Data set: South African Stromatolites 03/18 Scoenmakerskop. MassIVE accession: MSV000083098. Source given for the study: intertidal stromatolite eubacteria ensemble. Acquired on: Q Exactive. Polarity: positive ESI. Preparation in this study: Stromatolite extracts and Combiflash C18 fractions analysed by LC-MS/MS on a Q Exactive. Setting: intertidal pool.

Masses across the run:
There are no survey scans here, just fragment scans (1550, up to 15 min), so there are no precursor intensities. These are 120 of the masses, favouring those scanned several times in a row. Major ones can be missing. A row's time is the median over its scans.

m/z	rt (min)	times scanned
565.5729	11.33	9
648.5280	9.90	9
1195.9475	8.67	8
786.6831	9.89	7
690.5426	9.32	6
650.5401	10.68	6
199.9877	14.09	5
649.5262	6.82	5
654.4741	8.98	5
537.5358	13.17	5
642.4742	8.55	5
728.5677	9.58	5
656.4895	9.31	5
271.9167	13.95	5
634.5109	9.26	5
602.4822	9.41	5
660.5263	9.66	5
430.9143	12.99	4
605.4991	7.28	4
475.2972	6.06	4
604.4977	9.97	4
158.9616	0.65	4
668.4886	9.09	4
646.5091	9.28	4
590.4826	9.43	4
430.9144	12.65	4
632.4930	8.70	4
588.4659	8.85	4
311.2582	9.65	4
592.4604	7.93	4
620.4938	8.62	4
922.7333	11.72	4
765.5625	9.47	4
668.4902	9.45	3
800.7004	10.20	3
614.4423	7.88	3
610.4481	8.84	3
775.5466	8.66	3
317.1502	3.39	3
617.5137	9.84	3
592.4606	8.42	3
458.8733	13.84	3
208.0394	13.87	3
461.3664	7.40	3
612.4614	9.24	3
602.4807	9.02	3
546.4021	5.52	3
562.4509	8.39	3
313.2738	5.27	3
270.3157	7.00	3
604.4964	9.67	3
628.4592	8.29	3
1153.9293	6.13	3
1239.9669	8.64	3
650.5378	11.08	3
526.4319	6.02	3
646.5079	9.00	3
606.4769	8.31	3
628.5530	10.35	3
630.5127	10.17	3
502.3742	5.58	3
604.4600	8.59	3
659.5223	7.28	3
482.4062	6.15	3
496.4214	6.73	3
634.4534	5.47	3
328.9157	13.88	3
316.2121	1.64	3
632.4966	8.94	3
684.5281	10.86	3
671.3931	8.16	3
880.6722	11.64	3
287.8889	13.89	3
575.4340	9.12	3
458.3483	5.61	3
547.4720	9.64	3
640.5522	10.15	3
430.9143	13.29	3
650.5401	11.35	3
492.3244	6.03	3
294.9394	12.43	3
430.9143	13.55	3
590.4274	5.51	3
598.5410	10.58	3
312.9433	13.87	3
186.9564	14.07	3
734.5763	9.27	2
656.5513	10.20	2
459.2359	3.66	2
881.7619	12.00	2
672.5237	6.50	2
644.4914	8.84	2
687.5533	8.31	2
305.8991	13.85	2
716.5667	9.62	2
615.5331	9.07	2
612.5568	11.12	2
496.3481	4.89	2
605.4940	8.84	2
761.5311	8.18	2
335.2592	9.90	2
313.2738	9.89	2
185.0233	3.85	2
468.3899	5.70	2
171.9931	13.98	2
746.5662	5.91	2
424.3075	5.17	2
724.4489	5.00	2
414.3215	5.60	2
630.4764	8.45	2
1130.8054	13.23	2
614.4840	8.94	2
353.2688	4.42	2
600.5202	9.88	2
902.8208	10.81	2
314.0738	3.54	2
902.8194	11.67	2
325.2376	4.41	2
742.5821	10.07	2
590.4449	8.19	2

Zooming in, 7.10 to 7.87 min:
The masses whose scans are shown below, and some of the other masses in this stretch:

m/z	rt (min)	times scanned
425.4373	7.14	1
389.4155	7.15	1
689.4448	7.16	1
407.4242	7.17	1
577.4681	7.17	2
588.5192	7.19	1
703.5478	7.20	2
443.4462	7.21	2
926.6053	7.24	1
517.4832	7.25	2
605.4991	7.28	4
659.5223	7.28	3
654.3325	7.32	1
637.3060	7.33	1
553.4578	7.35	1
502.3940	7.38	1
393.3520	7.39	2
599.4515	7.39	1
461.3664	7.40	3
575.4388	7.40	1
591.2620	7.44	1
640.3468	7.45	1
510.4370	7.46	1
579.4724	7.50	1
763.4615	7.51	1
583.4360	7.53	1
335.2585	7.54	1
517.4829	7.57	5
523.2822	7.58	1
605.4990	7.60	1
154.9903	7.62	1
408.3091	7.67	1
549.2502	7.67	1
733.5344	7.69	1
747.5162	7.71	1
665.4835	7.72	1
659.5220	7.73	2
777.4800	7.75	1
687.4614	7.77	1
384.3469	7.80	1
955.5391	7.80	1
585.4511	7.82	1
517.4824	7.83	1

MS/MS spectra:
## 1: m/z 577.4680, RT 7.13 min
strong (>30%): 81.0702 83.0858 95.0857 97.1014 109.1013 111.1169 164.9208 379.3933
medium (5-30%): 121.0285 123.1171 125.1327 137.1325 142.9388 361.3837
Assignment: [M+H]+ of C32H64O8; a weak lead is CC(O)CCCCCCCCCCCCCCCCCCCCCC(O)CCOC1OC(CO)C(O)C(O)C1O or something close to it. (p = 0.65).
Assigned peaks:
  m/z 81.0702 C6H9+
  m/z 83.0858 C6H11+
  m/z 95.0857 C7H11+
  m/z 97.1014 C7H13+
  m/z 109.1013 C8H13+
  m/z 111.1169 C8H15+
  m/z 121.0285 C7H5O2+
  m/z 125.1327 C9H17+
  m/z 137.1325 C10H17+
  m/z 379.3933 C26H51O+ (C6H14O7 lost)

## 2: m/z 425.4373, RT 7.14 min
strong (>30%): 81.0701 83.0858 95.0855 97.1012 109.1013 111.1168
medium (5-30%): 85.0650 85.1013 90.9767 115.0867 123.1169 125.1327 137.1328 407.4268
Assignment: C28H57O2+; most likely C28H56O2 as [M+H]+. No structure assigned. (p = 0.86). Likely class: Fatty Acyls.
Ranked candidates for C28H56O2 [M+H]+:
  octacos-11-ene-1,28-diol, OCCCCCCCCCCC=CCCCCCCCCCCCCCCCCO, p=0.05
  16-hydroxy-26-methylheptacosan-2-one, CC(=O)CCCCCCCCCCCCCC(O)CCCCCCCCCC(C)C, p=0.04
  octacos-10-ene-1,12-diol, CCCCCCCCCCCCCCCCC(O)C=CCCCCCCCCCO, p=0.04
  5-hydroxyoctacosan-9-one, CCCCCCCCCCCCCCCCCCCC(=O)CCCC(O)CCCC, p=0.03
  something else, p=0.84
Assigned peaks:
  m/z 81.0701 C6H9+
  m/z 83.0858 C6H11+
  m/z 85.0650 C5H9O+
  m/z 85.1013 C6H13+
  m/z 95.0855 C7H11+
  m/z 97.1012 C7H13+
  m/z 109.1013 C8H13+
  m/z 111.1168 C8H15+
  m/z 125.1327 C9H17+
  m/z 137.1328 C10H17+
  m/z 407.4268 C28H55O+ (H2O lost)

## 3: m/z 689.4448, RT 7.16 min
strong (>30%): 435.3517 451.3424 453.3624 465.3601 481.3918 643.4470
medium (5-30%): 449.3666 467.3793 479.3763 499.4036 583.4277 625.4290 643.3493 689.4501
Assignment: Neutral losses: CH2O2 + H2O to 625.4290. No formula scored well. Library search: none.

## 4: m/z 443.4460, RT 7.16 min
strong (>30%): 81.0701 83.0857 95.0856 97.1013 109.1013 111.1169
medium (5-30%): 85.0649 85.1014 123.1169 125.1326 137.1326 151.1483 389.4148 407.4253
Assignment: C28H59O3+; most likely C28H58O3 as [M+H]+. No structure assigned. (p = 0.99).
Ranked candidates for C28H58O3 [M+H]+:
  octacosane-1,10,28-triol, OCCCCCCCCCCCCCCCCCCC(O)CCCCCCCCCO, p=0.17
  octacosane-1,3,27-triol, CC(O)CCCCCCCCCCCCCCCCCCCCCCCC(O)CCO, p=0.06
  something else, p=0.77
Assigned peaks:
  m/z 81.0701 C6H9+
  m/z 83.0857 C6H11+
  m/z 85.0649 C5H9O+
  m/z 85.1014 C6H13+
  m/z 95.0856 C7H11+
  m/z 97.1013 C7H13+
  m/z 109.1013 C8H13+
  m/z 111.1169 C8H15+
  m/z 125.1326 C9H17+
  m/z 137.1326 C10H17+
  m/z 151.1483 C11H19+
  m/z 389.4148 C28H53+ (3 H2O lost)
  m/z 407.4253 C28H55O+ (2 H2O lost)

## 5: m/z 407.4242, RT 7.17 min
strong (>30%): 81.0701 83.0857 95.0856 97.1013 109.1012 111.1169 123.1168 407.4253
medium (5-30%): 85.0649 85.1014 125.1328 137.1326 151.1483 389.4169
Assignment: Comes out with scan 4, and the two masses fit one molecule, C28H58O3, as [M+H]+ there and [M+H-2H2O]+ here. So this ion is probably C28H55O+.
Assigned peaks:
  m/z 81.0701 C6H9+
  m/z 83.0857 C6H11+
  m/z 85.0649 C5H9O+
  m/z 85.1014 C6H13+
  m/z 95.0856 C7H11+
  m/z 97.1013 C7H13+
  m/z 109.1012 C8H13+
  m/z 111.1169 C8H15+
  m/z 125.1328 C9H17+
  m/z 137.1326 C10H17+
  m/z 151.1483 C11H19+
  m/z 407.4253 C28H55O+ precursor

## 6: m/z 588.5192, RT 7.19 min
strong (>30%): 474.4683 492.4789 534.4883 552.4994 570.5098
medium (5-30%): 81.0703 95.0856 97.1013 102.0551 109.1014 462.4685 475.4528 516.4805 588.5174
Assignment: Ion formula probably C34H70NO6+. (p = 0.79).
Assigned peaks:
  m/z 81.0703 C6H9+
  m/z 95.0856 C7H11+
  m/z 97.1013 C7H13+
  m/z 102.0551 C4H8NO2+
  m/z 109.1014 C8H13+
  m/z 462.4685 C31H60NO+
  m/z 474.4683 C32H60NO+
  m/z 475.4528 C32H59O2+
  m/z 492.4789 C32H62NO2+
  m/z 534.4883 C34H64NO3+ (3 H2O lost)
  m/z 552.4994 C34H66NO4+ (2 H2O lost)
  m/z 570.5098 C34H68NO5+ (H2O lost)
  m/z 588.5174 C34H70NO6+ precursor

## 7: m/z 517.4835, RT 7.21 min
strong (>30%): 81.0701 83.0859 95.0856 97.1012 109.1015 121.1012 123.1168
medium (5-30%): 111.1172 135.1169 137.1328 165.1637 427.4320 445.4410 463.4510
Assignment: C31H65O5+; most likely C31H64O5 as [M+H]+. No structure assigned. (p = 0.97).
Assigned peaks:
  m/z 81.0701 C6H9+
  m/z 83.0859 C6H11+
  m/z 95.0856 C7H11+
  m/z 97.1012 C7H13+
  m/z 109.1015 C8H13+
  m/z 111.1172 C8H15+
  m/z 135.1169 C10H15+
  m/z 137.1328 C10H17+
  m/z 165.1637 C12H21+
  m/z 427.4320 C31H55+
  m/z 445.4410 C31H57O+
  m/z 463.4510 C31H59O2+ (3 H2O lost)

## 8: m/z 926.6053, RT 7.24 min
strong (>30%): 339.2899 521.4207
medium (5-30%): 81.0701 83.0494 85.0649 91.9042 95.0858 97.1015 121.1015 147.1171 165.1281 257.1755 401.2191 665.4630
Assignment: By mass alone: 165.1281 C11H17O+, 147.1171 C11H15+, 97.1015 C7H13+, 95.0858 C7H11+, 85.0649 C5H9O+, 83.0494 C5H7O+, 81.0701 C6H9+. No formula scored well. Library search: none.

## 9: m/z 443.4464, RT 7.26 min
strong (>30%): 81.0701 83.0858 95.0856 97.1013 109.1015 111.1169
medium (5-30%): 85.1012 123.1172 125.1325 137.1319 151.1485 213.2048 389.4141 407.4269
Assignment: C28H59O3+; most likely C28H58O3 as [M+H]+. No structure assigned. (p = 0.99). Likely class: Fatty Acyls.
Ranked candidates for C28H58O3 [M+H]+:
  octacosane-1,10,28-triol, OCCCCCCCCCCCCCCCCCCC(O)CCCCCCCCCO, p=0.17
  octacosane-1,3,27-triol, CC(O)CCCCCCCCCCCCCCCCCCCCCCCC(O)CCO, p=0.06
  something else, p=0.77
Assigned peaks:
  m/z 81.0701 C6H9+
  m/z 83.0858 C6H11+
  m/z 85.1012 C6H13+
  m/z 95.0856 C7H11+
  m/z 97.1013 C7H13+
  m/z 109.1015 C8H13+
  m/z 111.1169 C8H15+
  m/z 125.1325 C9H17+
  m/z 137.1319 C10H17+
  m/z 151.1485 C11H19+
  m/z 389.4141 C28H53+ (3 H2O lost)

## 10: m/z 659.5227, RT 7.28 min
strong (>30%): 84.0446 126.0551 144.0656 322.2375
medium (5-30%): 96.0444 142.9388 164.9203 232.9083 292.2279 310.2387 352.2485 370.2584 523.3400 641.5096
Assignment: C36H71N2O8+; most likely C36H70N2O8 as [M+H]+. No structure assigned. (p = 0.84).
Assigned peaks:
  m/z 84.0446 C4H6NO+
  m/z 96.0444 C5H6NO+
  m/z 126.0551 C6H8NO2+
  m/z 144.0656 C6H10NO3+
  m/z 292.2279 C18H30NO2+
  m/z 310.2387 C18H32NO3+
  m/z 322.2375 C19H32NO3+
  m/z 352.2485 C20H34NO4+
  m/z 370.2584 C20H36NO5+
  m/z 641.5096 C36H69N2O7+ (H2O lost)

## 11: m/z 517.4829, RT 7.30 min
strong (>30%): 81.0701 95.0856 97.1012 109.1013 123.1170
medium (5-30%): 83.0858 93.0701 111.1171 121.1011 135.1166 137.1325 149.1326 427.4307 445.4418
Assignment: C31H65O5+; most likely C31H64O5 as [M+H]+. No structure assigned. (p = 0.97).
Assigned peaks:
  m/z 81.0701 C6H9+
  m/z 83.0858 C6H11+
  m/z 93.0701 C7H9+
  m/z 95.0856 C7H11+
  m/z 97.1012 C7H13+
  m/z 109.1013 C8H13+
  m/z 111.1171 C8H15+
  m/z 135.1166 C10H15+
  m/z 137.1325 C10H17+
  m/z 149.1326 C11H17+
  m/z 427.4307 C31H55+
  m/z 445.4418 C31H57O+

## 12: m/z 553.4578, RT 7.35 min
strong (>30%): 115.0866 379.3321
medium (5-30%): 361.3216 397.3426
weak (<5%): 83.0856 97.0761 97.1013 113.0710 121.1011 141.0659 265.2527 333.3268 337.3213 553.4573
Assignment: C32H61N2O5+; most likely C32H60N2O5 as [M+H]+. No structure assigned. (p = 0.95).
Assigned peaks:
  m/z 115.0866 C5H11N2O+
  m/z 361.3216 C23H41N2O+ (C9H20O4 lost)
  m/z 379.3321 C23H43N2O2+ (C9H18O3 lost)
  m/z 397.3426 C23H45N2O3+ (C9H16O2 lost)
  m/z 553.4573 C32H61N2O5+ precursor

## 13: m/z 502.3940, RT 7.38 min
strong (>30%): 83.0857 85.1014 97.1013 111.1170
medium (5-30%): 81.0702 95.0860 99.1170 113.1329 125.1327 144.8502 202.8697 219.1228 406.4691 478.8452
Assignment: By mass alone: 125.1327 C9H17+, 113.1329 C8H17+, 111.1170 C8H15+, 99.1170 C7H15+, 97.1013 C7H13+, 95.0860 C7H11+, 85.1014 C6H13+, 83.0857 C6H11+, 81.0702 C6H9+. Tentative formulas, best first: C28H56NO4S+, score 0.22. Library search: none.

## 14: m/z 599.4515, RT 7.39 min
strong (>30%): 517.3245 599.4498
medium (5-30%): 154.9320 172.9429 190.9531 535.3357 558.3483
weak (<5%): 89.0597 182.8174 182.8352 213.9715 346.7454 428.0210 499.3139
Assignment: The ion is C32H64NaO8+. Another ion of the same compound would help confirm this. Much of the strong signal is not assigned to this ion.

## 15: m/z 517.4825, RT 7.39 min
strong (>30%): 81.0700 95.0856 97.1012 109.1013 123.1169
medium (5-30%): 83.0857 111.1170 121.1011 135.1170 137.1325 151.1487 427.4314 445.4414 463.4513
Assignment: C31H65O5+; most likely C31H64O5 as [M+H]+. No structure assigned. (p = 0.97). Likely class: Fatty Acyls.
Assigned peaks:
  m/z 81.0700 C6H9+
  m/z 83.0857 C6H11+
  m/z 95.0856 C7H11+
  m/z 97.1012 C7H13+
  m/z 109.1013 C8H13+
  m/z 111.1170 C8H15+
  m/z 135.1170 C10H15+
  m/z 137.1325 C10H17+
  m/z 151.1487 C11H19+
  m/z 427.4314 C31H55+
  m/z 445.4414 C31H57O+
  m/z 463.4513 C31H59O2+ (3 H2O lost)

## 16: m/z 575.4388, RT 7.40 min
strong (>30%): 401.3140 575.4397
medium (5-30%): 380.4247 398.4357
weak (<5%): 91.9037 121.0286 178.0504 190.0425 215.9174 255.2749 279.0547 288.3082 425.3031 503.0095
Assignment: Appears at about the same time as scan 12, and together they fit one molecule, C32H60N2O5, as [M+H]+ there and [M+Na]+ here. The ion is then C32H60N2NaO5+.
Assigned peaks:
  m/z 121.0286 C7H5O2+
  m/z 178.0504 C9H8NO3+
  m/z 380.4247 C26H54N+ (C6H6NNaO5 lost)
  m/z 398.4357 C26H56NO+ (C6H4NNaO4 lost)
  m/z 401.3140 C23H42N2NaO2+ (C9H18O3 lost)
  m/z 425.3031 C23H41N2O5+ (C9H19Na lost)
  m/z 575.4397 C32H60N2NaO5+ precursor

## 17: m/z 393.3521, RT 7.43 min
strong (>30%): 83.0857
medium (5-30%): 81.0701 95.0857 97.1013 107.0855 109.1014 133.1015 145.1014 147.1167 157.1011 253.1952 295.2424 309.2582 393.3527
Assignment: Ion formula probably C29H45+. (p = 0.83).
Ranked candidates:
  7alpha-Hydroxystigmasterol, CCC(C=CC(C)C1CCC2C3C(O)C=C4CC(O)CCC4(C)C3CCC12C)C(C)C as [M+H-2H2O]+, p=0.08
  CCC(C=CC(C)C1CCC2C3C=CC4=CC=CCC4(C)C3CCC12C)C(C)C as [M+H]+, p=0.05
  CCC(C=CC(C)C1CCC2C3CC=C4CC(O)CC(O)C4(C)C3CCC12C)C(C)C as [M+H-2H2O]+, p=0.05
  something else, p=0.82
Assigned peaks:
  m/z 81.0701 C6H9+
  m/z 83.0857 C6H11+
  m/z 95.0857 C7H11+
  m/z 97.1013 C7H13+
  m/z 107.0855 C8H11+
  m/z 109.1014 C8H13+
  m/z 133.1015 C10H13+
  m/z 145.1014 C11H13+
  m/z 147.1167 C11H15+
  m/z 157.1011 C12H13+
  m/z 253.1952 C19H25+ (C10H20 lost)
  m/z 295.2424 C22H31+ (C7H14 lost)
  m/z 309.2582 C23H33+ (C6H12 lost)
  m/z 393.3527 C29H45+ precursor

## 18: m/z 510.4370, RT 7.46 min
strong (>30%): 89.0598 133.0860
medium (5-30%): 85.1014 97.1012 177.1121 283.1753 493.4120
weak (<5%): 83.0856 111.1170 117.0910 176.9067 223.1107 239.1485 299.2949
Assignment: C27H60NO7+; most likely C27H56O7 as [M+NH4]+. No structure assigned. (p = 0.98). Likely class: Organooxygen compounds.
Ranked candidates for C27H56O7 [M+NH4]+:
  CCCCCCCCCCCCCCCOCCOCCOCCOCCOCCOCCO, p=0.50
  something else, p=0.50
Assigned peaks:
  m/z 85.1014 C6H13+
  m/z 97.1012 C7H13+
  m/z 117.0910 C6H13O2+
  m/z 283.1753 C12H27O7+
  m/z 493.4120 C27H57O7+ (NH3 lost)

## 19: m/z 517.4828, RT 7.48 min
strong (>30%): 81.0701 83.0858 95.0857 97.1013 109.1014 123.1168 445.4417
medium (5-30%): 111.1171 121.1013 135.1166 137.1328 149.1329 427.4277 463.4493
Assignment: C31H65O5+; most likely C31H64O5 as [M+H]+. No structure assigned. (p = 0.97). Likely class: Fatty Acyls.
Assigned peaks:
  m/z 81.0701 C6H9+
  m/z 83.0858 C6H11+
  m/z 95.0857 C7H11+
  m/z 97.1013 C7H13+
  m/z 109.1014 C8H13+
  m/z 111.1171 C8H15+
  m/z 135.1166 C10H15+
  m/z 137.1328 C10H17+
  m/z 149.1329 C11H17+
  m/z 445.4417 C31H57O+

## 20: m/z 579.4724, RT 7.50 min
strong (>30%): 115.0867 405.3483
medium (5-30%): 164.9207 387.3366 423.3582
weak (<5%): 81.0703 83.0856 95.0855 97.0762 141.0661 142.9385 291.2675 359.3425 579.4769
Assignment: By mass alone: 115.0867 C5H11N2O+. Tentative formulas, best first: C34H63N2O5+, score 0.26. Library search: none.

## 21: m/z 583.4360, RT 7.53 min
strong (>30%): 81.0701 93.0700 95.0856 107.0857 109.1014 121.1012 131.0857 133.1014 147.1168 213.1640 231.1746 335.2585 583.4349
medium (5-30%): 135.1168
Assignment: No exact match. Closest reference: DG 36:6 ([M+H]+ 613.4827), shifted by -30.0470 (-C2H6). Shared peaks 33, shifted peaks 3. So [M+H]+ of C37H58O5. The scaffold is a hypothesis.
Assigned peaks:
  m/z 81.0701 C6H9+
  m/z 93.0700 C7H9+
  m/z 95.0856 C7H11+
  m/z 107.0857 C8H11+
  m/z 109.1014 C8H13+
  m/z 131.0857 C10H11+
  m/z 133.1014 C10H13+
  m/z 135.1168 C10H15+
  m/z 147.1168 C11H15+
  m/z 231.1746 C16H23O+
  m/z 335.2585 C21H35O3+
  m/z 583.4349 C37H59O5+ precursor

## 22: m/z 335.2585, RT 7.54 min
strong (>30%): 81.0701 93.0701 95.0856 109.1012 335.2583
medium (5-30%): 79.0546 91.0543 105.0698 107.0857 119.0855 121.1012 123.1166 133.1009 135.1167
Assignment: The ion is C21H35O3+. (p = 1.00).
Assigned peaks:
  m/z 79.0546 C6H7+
  m/z 81.0701 C6H9+
  m/z 91.0543 C7H7+
  m/z 93.0701 C7H9+
  m/z 95.0856 C7H11+
  m/z 105.0698 C8H9+
  m/z 107.0857 C8H11+
  m/z 109.1012 C8H13+
  m/z 119.0855 C9H11+
  m/z 133.1009 C10H13+
  m/z 135.1167 C10H15+
  m/z 335.2583 C21H35O3+ precursor

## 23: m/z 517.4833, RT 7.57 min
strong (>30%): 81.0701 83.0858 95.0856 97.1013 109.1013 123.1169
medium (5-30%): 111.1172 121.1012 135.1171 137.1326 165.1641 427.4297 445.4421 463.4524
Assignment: C31H65O5+; most likely C31H64O5 as [M+H]+. No structure assigned. (p = 0.97). Likely class: Fatty Acyls.
Assigned peaks:
  m/z 81.0701 C6H9+
  m/z 83.0858 C6H11+
  m/z 95.0856 C7H11+
  m/z 97.1013 C7H13+
  m/z 109.1013 C8H13+
  m/z 111.1172 C8H15+
  m/z 135.1171 C10H15+
  m/z 137.1326 C10H17+
  m/z 165.1641 C12H21+
  m/z 427.4297 C31H55+
  m/z 445.4421 C31H57O+
  m/z 463.4524 C31H59O2+ (3 H2O lost)

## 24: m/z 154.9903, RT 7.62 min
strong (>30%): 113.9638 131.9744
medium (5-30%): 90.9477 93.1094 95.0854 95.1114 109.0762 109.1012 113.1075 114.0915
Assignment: Likely iron adduct ion: FeC4H7N2O+. (p = 0.92)

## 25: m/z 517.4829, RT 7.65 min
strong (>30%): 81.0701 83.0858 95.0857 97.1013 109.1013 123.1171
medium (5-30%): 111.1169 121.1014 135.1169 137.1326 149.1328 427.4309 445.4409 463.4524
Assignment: C31H65O5+; most likely C31H64O5 as [M+H]+. No structure assigned. (p = 0.97). Likely class: Fatty Acyls.
Assigned peaks:
  m/z 81.0701 C6H9+
  m/z 83.0858 C6H11+
  m/z 95.0857 C7H11+
  m/z 97.1013 C7H13+
  m/z 109.1013 C8H13+
  m/z 111.1169 C8H15+
  m/z 135.1169 C10H15+
  m/z 137.1326 C10H17+
  m/z 149.1328 C11H17+
  m/z 427.4309 C31H55+
  m/z 445.4409 C31H57O+
  m/z 463.4524 C31H59O2+ (3 H2O lost)

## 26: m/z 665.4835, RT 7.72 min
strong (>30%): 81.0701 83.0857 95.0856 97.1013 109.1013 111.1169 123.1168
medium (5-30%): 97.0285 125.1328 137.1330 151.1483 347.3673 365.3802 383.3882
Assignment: Tentative formulas, best first: C35H69O11+, score 0.87. Top candidate: [M+H]+ of C35H68O11. Under C35H69O11+: assigned ions: 383.3882 C25H51O2+, 347.3673 C25H47+, 151.1483 C11H19+, 137.1330 C10H17+, 125.1328 C9H17+, 111.1169 C8H15+, 109.1013 C8H13+, 97.1013 C7H13+, 97.0285 C5H5O2+, 95.0856 C7H11+, 83.0857 C6H11+, 81.0701 C6H9+. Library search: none.

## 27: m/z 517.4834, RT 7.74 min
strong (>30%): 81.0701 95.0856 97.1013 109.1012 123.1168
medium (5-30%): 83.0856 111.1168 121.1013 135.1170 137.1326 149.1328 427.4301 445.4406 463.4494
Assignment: C31H65O5+; most likely C31H64O5 as [M+H]+. No structure assigned. (p = 0.97).
Assigned peaks:
  m/z 81.0701 C6H9+
  m/z 83.0856 C6H11+
  m/z 95.0856 C7H11+
  m/z 97.1013 C7H13+
  m/z 109.1012 C8H13+
  m/z 111.1168 C8H15+
  m/z 135.1170 C10H15+
  m/z 137.1326 C10H17+
  m/z 149.1328 C11H17+
  m/z 427.4301 C31H55+
  m/z 445.4406 C31H57O+

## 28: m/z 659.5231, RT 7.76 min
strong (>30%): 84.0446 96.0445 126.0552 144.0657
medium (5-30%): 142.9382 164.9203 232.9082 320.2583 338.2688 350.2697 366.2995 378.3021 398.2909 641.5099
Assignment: C36H71N2O8+; most likely C36H70N2O8 as [M+H]+. No structure assigned. (p = 0.82).
Assigned peaks:
  m/z 84.0446 C4H6NO+
  m/z 96.0445 C5H6NO+
  m/z 126.0552 C6H8NO2+
  m/z 144.0657 C6H10NO3+
  m/z 320.2583 C20H34NO2+
  m/z 338.2688 C20H36NO3+
  m/z 350.2697 C21H36NO3+
  m/z 366.2995 C22H40NO3+
  m/z 398.2909 C22H40NO5+
  m/z 641.5099 C36H69N2O7+ (H2O lost)

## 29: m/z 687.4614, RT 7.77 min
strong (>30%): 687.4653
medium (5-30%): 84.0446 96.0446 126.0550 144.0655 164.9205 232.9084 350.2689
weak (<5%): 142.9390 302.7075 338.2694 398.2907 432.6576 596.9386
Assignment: By mass alone: 144.0655 C6H10NO3+, 126.0550 C6H8NO2+, 96.0446 C5H6NO+, 84.0446 C4H6NO+. No formula scored well. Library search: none.

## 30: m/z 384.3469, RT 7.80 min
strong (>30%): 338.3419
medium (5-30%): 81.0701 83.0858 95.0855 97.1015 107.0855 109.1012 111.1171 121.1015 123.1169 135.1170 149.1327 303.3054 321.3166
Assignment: C23H46NO3+; most likely C23H45NO3 as [M+H]+. No structure assigned. (p = 0.96).
Ranked candidates for C23H45NO3 [M+H]+:
  23-amino-23-oxotricosanoic acid, NC(=O)CCCCCCCCCCCCCCCCCCCCCC(=O)O, p=0.14
  something else, p=0.86
Assigned peaks:
  m/z 81.0701 C6H9+
  m/z 83.0858 C6H11+
  m/z 95.0855 C7H11+
  m/z 97.1015 C7H13+
  m/z 107.0855 C8H11+
  m/z 109.1012 C8H13+
  m/z 111.1171 C8H15+
  m/z 135.1170 C10H15+
  m/z 149.1327 C11H17+
  m/z 303.3054 C22H39+
  m/z 321.3166 C22H41O+ (CH5NO2 lost)
  m/z 338.3419 C22H44NO+ (CH2O2 lost)

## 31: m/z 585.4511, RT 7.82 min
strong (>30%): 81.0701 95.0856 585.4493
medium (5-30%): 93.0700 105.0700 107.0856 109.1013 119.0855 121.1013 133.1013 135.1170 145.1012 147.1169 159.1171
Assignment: The ion is C37H61O5+. (p = 0.96).
Assigned peaks:
  m/z 81.0701 C6H9+
  m/z 93.0700 C7H9+
  m/z 95.0856 C7H11+
  m/z 105.0700 C8H9+
  m/z 107.0856 C8H11+
  m/z 109.1013 C8H13+
  m/z 119.0855 C9H11+
  m/z 133.1013 C10H13+
  m/z 135.1170 C10H15+
  m/z 145.1012 C11H13+
  m/z 147.1169 C11H15+
  m/z 159.1171 C12H15+
  m/z 585.4493 C37H61O5+ precursor

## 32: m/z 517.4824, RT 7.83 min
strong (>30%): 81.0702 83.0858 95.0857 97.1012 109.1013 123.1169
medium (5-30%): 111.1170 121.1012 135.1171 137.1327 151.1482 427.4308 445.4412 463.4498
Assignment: C31H65O5+; most likely C31H64O5 as [M+H]+. No structure assigned. (p = 0.97).
Assigned peaks:
  m/z 81.0702 C6H9+
  m/z 83.0858 C6H11+
  m/z 95.0857 C7H11+
  m/z 97.1012 C7H13+
  m/z 109.1013 C8H13+
  m/z 111.1170 C8H15+
  m/z 135.1171 C10H15+
  m/z 137.1327 C10H17+
  m/z 151.1482 C11H19+
  m/z 427.4308 C31H55+
  m/z 445.4412 C31H57O+
  m/z 463.4498 C31H59O2+ (3 H2O lost)

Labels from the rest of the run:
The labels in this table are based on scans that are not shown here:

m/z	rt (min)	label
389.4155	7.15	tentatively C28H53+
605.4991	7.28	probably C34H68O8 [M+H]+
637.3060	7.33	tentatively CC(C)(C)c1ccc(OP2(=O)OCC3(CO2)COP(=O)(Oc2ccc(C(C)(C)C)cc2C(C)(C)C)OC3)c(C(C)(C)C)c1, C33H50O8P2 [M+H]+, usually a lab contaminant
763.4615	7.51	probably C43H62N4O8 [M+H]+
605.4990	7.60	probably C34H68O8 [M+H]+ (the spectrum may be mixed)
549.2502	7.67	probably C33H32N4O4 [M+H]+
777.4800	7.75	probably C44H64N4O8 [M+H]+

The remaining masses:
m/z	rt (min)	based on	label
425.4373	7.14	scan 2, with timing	probably [M+H-H2O]+ of the molecule that gives 443.4462 (C28H58O3)
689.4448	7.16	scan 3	no label
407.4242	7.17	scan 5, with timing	probably [M+H-2H2O]+ of the molecule that gives 443.4462 (C28H58O3)
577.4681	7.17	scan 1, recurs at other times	tentatively CC(O)CCCCCCCCCCCCCCCCCCCCCC(O)CCOC1OC(CO)C(O)C(O)C1O or an isomer, C32H64O8 [M+H]+ (perhaps background, or a peak's tail)
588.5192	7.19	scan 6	tentatively C34H70NO6+
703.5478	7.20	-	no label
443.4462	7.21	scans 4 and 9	probably C28H58O3 [M+H]+
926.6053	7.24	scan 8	no label
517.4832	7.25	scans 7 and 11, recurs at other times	probably C31H64O5 [M+H]+ (perhaps background, or a peak's tail)
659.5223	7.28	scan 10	probably C36H70N2O8 [M+H]+
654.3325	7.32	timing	probably [M+NH4]+ of the molecule that gives 637.3060 (C33H50O8P2), usually a lab contaminant
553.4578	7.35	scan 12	probably C32H60N2O5 [M+H]+
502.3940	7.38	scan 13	no label
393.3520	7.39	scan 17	tentatively C29H45+
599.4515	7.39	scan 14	probably C32H64NaO8+ (the spectrum may be mixed)
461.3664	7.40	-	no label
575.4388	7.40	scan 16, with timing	probably [M+Na]+ of the molecule that gives 553.4578 (C32H60N2O5)
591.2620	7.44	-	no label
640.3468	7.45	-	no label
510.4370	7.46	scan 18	probably C27H56O7 [M+NH4]+
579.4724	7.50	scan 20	no label
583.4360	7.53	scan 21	probably C37H58O5 [M+H]+
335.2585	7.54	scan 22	C21H35O3+
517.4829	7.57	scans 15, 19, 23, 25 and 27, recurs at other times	probably C31H64O5 [M+H]+ (perhaps background, or a peak's tail)
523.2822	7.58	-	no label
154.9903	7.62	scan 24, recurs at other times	probably an iron adduct ion (perhaps background, or a peak's tail)
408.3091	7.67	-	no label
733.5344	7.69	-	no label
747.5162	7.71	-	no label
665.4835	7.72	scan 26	no label
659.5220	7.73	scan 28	probably C36H70N2O8 [M+H]+
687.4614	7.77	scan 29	no label
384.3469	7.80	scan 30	probably C23H45NO3 [M+H]+
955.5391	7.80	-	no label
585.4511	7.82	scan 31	C37H61O5+
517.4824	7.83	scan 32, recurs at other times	probably C31H64O5 [M+H]+ (perhaps background, or a peak's tail)

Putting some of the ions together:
- At 7.21 min, 3 masses probably come from one molecule, C28H58O3: 443.4462 [M+H]+, 425.4373 [M+H-H2O]+ and 407.4242 [M+H-2H2O]+.
- At 7.33 min, 2 masses probably come from one molecule, tentatively CC(C)(C)c1ccc(OP2(=O)OCC3(CO2)COP(=O)(Oc2ccc(C(C)(C)C)cc2C(C)(C)C)OC3)c(C(C)(C)C)c1 (C33H50O8P2), usually a lab contaminant: 637.3060 [M+H]+ and 654.3325 [M+NH4]+.
- At 7.35 min, 2 masses probably come from one molecule, C32H60N2O5: 553.4578 [M+H]+ and 575.4388 [M+Na]+.